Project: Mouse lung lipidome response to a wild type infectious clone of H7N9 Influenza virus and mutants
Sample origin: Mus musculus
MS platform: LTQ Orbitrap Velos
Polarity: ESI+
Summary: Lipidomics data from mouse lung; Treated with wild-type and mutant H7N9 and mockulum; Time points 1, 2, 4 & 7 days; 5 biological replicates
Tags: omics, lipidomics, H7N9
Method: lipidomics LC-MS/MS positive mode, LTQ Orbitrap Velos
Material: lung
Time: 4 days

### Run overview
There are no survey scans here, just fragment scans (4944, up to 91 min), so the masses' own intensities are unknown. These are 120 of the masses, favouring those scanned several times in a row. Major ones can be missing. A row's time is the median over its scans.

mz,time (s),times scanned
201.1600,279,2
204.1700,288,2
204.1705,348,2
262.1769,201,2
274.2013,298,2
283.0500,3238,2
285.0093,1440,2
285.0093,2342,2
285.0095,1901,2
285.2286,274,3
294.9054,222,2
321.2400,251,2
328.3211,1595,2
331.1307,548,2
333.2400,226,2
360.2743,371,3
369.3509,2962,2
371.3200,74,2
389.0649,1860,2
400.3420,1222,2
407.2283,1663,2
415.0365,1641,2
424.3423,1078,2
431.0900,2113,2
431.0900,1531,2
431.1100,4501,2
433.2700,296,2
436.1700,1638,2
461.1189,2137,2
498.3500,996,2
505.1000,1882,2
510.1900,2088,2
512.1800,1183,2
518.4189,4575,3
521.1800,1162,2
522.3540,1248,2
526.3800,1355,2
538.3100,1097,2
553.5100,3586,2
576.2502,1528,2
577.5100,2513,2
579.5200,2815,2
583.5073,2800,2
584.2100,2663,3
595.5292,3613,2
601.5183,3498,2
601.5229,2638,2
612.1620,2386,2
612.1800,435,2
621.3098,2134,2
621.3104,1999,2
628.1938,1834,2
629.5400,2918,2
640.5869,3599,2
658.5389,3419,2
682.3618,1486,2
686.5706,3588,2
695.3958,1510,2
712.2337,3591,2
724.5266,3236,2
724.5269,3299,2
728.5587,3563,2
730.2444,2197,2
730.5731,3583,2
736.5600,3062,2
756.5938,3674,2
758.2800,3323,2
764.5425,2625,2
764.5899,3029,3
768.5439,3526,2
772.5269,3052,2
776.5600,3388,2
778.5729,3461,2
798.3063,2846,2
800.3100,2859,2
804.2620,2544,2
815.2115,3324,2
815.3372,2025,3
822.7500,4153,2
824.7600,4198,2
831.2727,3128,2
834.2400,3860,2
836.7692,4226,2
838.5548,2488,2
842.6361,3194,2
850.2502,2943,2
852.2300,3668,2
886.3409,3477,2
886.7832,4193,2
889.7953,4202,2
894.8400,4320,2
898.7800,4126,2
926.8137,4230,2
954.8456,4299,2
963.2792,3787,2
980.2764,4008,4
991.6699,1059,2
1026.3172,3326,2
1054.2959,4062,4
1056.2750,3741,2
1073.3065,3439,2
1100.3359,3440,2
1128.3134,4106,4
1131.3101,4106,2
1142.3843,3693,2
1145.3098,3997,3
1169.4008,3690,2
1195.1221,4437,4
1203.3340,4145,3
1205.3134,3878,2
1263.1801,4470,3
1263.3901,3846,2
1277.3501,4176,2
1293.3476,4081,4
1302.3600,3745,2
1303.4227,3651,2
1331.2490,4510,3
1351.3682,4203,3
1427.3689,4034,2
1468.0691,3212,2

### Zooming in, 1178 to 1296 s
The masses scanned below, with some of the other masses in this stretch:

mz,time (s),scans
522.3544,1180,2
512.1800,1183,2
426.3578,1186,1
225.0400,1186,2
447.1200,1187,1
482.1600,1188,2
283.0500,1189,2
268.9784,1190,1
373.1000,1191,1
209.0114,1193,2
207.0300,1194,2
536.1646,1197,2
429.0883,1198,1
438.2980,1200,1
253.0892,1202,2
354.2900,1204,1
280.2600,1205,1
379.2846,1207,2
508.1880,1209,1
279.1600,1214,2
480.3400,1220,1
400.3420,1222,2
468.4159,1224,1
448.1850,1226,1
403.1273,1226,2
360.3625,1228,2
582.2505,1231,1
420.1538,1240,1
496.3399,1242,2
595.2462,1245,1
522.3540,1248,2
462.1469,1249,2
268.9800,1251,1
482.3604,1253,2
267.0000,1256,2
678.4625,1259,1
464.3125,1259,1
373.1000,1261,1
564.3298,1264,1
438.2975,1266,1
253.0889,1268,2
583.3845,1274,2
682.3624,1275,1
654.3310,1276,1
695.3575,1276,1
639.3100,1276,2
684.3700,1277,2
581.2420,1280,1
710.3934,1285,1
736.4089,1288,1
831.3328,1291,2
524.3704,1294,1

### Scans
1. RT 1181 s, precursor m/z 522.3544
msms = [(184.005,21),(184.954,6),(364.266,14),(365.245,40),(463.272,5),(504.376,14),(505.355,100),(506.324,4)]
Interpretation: The ion is C26H53NO7P+. Class: Glycerophospholipids. A better scan would help confirm this.
Fragment ions: m/z 365.245 C18H38O5P+

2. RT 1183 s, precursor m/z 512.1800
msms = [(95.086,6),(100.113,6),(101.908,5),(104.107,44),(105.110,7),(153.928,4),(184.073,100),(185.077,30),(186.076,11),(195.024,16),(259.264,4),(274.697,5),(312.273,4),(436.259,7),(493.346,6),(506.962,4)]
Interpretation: Fragments with one fitting formula: 104.107 C5H14NO+, 100.113 C6H14N+, 95.086 C7H11+.

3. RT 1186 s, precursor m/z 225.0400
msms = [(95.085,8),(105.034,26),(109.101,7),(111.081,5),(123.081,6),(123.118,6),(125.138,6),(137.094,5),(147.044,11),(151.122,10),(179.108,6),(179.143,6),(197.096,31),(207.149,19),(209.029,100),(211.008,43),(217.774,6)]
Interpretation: Unassigned.

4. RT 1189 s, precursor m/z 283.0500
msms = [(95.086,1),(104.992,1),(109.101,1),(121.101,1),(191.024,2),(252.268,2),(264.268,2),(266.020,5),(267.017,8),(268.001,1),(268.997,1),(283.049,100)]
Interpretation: Fragments with one fitting formula: 95.086 C7H11+.

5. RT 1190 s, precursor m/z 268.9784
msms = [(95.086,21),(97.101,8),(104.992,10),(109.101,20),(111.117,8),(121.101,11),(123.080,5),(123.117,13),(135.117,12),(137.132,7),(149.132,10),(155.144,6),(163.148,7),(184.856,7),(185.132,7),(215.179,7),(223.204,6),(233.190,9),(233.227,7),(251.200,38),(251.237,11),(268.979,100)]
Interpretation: Not annotated.

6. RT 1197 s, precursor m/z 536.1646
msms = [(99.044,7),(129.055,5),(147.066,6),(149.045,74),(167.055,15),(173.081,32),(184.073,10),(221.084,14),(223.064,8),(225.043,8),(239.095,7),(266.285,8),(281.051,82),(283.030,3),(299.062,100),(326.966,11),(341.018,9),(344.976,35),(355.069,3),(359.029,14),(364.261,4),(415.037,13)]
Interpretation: Fragments with one fitting formula: 129.055 C6H9O3+, 99.044 C5H7O2+.

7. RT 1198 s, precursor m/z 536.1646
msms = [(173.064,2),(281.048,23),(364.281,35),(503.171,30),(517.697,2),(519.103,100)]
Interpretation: Likely siloxane background ion. A better scan would help confirm this.

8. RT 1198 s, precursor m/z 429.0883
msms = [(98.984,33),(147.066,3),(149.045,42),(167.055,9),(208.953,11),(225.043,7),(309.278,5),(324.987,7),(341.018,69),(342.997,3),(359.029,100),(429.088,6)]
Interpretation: Likely siloxane background ion.

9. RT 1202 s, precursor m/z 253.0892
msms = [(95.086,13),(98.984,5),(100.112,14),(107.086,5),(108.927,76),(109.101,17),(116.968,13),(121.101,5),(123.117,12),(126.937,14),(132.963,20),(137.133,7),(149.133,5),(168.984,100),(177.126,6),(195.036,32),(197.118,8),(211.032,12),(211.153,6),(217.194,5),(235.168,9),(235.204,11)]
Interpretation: Fragments with one fitting formula: 123.117 C9H15+, 121.101 C9H13+, 109.101 C8H13+, 95.086 C7H11+.

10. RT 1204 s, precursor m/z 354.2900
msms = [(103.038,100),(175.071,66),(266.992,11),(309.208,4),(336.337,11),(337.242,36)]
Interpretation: Likely siloxane background ion. A better scan would help confirm this.

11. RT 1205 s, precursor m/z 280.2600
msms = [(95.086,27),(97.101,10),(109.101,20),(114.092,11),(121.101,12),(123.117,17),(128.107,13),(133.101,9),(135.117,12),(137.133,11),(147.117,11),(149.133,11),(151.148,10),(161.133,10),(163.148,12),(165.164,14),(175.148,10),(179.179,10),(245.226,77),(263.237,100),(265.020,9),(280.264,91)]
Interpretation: No confident match or formula.

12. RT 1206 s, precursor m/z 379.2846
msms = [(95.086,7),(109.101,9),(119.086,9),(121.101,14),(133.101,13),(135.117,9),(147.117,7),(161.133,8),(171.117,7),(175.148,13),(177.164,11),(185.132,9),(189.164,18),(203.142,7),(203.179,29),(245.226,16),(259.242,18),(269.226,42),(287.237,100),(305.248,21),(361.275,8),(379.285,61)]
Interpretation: C23H39O4+; most likely C23H38O4 as [M+H]+. No structure assigned.
Fragment ions: m/z 379.285 precursor; m/z 361.275 C23H37O3+ (H2O lost); m/z 305.248 C20H33O2+ (C3H6O2 lost); m/z 287.237 C20H31O+ (C3H8O3 lost); m/z 269.226 C20H29+; m/z 259.242 C19H31+; m/z 245.226 C18H29+; m/z 203.179 C15H23+; m/z 203.142 C14H19O+; m/z 189.164 C14H21+; m/z 185.132 C14H17+; m/z 177.164 C13H21+; m/z 175.148 C13H19+; m/z 171.117 C13H15+; m/z 161.133 C12H17+; m/z 147.117 C11H15+; m/z 135.117 C10H15+; m/z 133.101 C10H13+; m/z 121.101 C9H13+; m/z 119.086 C9H11+; m/z 109.101 C8H13+; m/z 95.086 C7H11+

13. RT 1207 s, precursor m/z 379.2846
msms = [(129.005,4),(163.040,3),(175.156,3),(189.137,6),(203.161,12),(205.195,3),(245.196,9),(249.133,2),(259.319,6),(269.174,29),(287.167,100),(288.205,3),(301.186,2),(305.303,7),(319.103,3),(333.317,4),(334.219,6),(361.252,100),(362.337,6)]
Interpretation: The ion is C23H39O4+. A better scan would help confirm this. Much of the strong signal is not assigned to this ion.

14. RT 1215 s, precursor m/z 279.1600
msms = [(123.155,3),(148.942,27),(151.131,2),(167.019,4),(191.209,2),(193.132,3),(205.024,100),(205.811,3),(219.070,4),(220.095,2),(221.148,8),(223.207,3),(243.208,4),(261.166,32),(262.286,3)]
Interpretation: The ion is C16H23O4+. A better scan would help confirm this. Much of the strong signal is not assigned to this ion.

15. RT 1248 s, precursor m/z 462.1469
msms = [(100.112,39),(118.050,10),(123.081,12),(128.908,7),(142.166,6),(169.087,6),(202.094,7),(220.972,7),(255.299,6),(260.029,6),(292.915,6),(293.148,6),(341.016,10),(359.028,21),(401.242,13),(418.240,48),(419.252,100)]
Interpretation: Fragments with one fitting formula: 123.081 C8H11O+, 118.050 C4H8NO3+, 100.112 C6H14N+.

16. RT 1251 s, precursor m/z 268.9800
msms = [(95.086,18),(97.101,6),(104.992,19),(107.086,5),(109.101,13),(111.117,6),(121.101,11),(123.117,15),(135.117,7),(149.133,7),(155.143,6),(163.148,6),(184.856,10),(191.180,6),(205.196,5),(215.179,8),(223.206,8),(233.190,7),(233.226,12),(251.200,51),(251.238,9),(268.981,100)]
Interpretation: Not annotated.

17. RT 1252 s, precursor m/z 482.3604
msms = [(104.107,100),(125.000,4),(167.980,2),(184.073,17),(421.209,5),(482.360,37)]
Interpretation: Tentatively the lipid LPC O-16:0 (C24H52NO6P, [M+H]+). A better scan would help confirm this.
Fragment ions: m/z 482.360 precursor; m/z 184.073 C5H15NO4P+; m/z 104.107 C5H14NO+

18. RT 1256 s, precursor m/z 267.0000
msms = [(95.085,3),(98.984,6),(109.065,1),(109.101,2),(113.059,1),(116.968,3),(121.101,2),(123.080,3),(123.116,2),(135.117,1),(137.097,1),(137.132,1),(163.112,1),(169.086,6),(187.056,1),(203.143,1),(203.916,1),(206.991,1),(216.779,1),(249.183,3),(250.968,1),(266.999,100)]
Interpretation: No annotation.

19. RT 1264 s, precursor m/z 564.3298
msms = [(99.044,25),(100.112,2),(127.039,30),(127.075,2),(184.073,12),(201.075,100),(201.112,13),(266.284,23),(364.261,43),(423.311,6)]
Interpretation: Best ion formula, uncertain: C27H51NO9P+.
Fragment ions: m/z 423.311 C25H43O5+; m/z 364.261 C18H39NO4P+; m/z 266.284 C18H36N+; m/z 201.112 C10H17O4+; m/z 201.075 C9H13O5+; m/z 184.073 C5H15NO4P+; m/z 127.039 C6H7O3+; m/z 99.044 C5H7O2+

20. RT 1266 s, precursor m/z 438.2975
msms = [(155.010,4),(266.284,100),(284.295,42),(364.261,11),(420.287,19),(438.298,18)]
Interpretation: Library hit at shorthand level: LPE O-16:1 | C21H44NO6P | [M+H]+. Double-bond position and branching are not determined.
Fragment ions: m/z 438.298 precursor; m/z 420.287 C21H43NO5P+ (H2O lost); m/z 364.261 C18H39NO4P+ (C3H6O2 lost); m/z 284.295 C18H38NO+; m/z 266.284 C18H36N+; m/z 155.010 C3H8O5P+

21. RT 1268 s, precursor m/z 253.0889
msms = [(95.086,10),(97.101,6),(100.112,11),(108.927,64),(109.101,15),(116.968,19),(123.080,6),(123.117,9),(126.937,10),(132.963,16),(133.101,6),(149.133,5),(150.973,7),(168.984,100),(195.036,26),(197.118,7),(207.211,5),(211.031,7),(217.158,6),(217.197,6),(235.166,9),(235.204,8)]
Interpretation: Fragments with one fitting formula: 149.133 C11H17+, 133.101 C10H13+, 123.117 C9H15+, 109.101 C8H13+, 97.101 C7H13+, 95.086 C7H11+.

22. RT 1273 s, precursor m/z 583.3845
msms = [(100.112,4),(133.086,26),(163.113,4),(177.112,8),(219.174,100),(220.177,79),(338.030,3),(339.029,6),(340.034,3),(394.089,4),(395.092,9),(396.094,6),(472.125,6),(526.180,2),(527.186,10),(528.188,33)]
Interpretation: Tentatively CC(C)(C)c1cc(Cn2c(=O)[nH]c(=O)n(Cc3cc(C(C)(C)C)c(O)c(C(C)(C)C)c3)c2=O)cc(C(C)(C)C)c1O (C33H47N3O5, [M+NH4]+). This ion alone may not settle the call.
Fragment ions: m/z 219.174 C15H23O+; m/z 100.112 C6H14N+

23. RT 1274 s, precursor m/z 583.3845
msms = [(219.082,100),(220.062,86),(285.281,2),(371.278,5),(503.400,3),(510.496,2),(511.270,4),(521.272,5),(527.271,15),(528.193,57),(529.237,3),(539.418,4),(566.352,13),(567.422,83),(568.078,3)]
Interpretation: Best ion formula, uncertain: C33H51N4O5+. This ion alone may not settle the call.

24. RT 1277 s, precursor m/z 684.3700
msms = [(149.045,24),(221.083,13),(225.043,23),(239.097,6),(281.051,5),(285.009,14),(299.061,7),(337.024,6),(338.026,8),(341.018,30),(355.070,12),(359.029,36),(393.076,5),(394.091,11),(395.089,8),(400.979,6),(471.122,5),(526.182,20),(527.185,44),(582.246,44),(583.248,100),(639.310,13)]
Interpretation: Likely siloxane background ion.

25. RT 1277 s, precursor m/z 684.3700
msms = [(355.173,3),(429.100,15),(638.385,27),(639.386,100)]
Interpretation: Likely siloxane background ion. A better scan would help confirm this.

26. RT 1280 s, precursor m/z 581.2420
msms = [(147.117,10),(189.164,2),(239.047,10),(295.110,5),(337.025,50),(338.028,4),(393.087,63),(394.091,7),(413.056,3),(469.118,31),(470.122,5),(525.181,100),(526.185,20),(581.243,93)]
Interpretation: Losses from the precursor: C4H8 to 525.181. Fragments with one fitting formula: 147.117 C11H15+.

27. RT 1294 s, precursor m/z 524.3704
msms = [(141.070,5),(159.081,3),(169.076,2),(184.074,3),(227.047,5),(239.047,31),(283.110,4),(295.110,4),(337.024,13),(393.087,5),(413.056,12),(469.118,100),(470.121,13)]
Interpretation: The ion is C26H55NO7P+. Much of the strong signal is not assigned to this ion.

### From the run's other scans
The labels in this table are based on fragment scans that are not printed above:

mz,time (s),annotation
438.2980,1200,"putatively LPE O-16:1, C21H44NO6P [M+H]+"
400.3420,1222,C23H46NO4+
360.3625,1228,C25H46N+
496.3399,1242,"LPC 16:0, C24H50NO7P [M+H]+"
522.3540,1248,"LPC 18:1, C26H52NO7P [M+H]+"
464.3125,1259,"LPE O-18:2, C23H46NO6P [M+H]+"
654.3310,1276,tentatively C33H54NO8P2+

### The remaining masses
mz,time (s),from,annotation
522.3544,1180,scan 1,probably C26H53NO7P+
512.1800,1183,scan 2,unlabelled
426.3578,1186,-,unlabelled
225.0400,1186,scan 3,unlabelled
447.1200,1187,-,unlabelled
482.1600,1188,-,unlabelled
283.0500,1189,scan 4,unlabelled
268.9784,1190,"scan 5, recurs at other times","unlabelled (perhaps background, or a peak's tail)"
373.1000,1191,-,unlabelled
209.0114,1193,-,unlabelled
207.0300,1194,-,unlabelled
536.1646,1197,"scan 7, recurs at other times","probably a siloxane background ion (perhaps background, or a peak's tail)"
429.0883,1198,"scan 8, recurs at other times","probably a siloxane background ion (perhaps background, or a peak's tail)"
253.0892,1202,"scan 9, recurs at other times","unlabelled (perhaps background, or a peak's tail)"
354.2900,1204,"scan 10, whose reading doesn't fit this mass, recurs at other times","unlabelled (perhaps background, or a peak's tail)"
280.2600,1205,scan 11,unlabelled
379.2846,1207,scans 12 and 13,probably C23H38O4 [M+H]+
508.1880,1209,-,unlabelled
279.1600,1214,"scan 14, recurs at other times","probably C16H23O4+ (the spectrum may be mixed) (perhaps background, or a peak's tail)"
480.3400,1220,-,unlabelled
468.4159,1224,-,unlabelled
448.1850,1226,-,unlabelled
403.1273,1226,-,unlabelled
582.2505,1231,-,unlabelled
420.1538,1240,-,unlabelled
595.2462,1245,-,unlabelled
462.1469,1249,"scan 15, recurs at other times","unlabelled (perhaps background, or a peak's tail)"
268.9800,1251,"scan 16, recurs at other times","unlabelled (perhaps background, or a peak's tail)"
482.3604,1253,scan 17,"tentatively LPC O-16:0, C24H52NO6P [M+H]+"
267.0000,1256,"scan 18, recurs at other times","unlabelled (perhaps background, or a peak's tail)"
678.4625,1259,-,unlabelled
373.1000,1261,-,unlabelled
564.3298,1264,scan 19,tentatively C27H51NO9P+
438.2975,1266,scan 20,"putatively LPE O-16:1, C21H44NO6P [M+H]+"
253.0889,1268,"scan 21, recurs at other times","unlabelled (perhaps background, or a peak's tail)"
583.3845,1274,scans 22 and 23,"tentatively CC(C)(C)c1cc(Cn2c(=O)[nH]c(=O)n(Cc3cc(C(C)(C)C)c(O)c(C(C)(C)C)c3)c2=O)cc(C(C)(C)C)c1O, C33H47N3O5 [M+NH4]+, usually a lab contaminant"
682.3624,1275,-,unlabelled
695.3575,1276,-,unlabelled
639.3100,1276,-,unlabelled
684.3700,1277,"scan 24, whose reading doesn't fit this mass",unlabelled
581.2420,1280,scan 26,unlabelled
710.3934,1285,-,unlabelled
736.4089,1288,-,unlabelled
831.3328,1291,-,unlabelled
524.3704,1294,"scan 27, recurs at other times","probably C26H55NO7P+ (the spectrum may be mixed) (perhaps background, or a peak's tail)"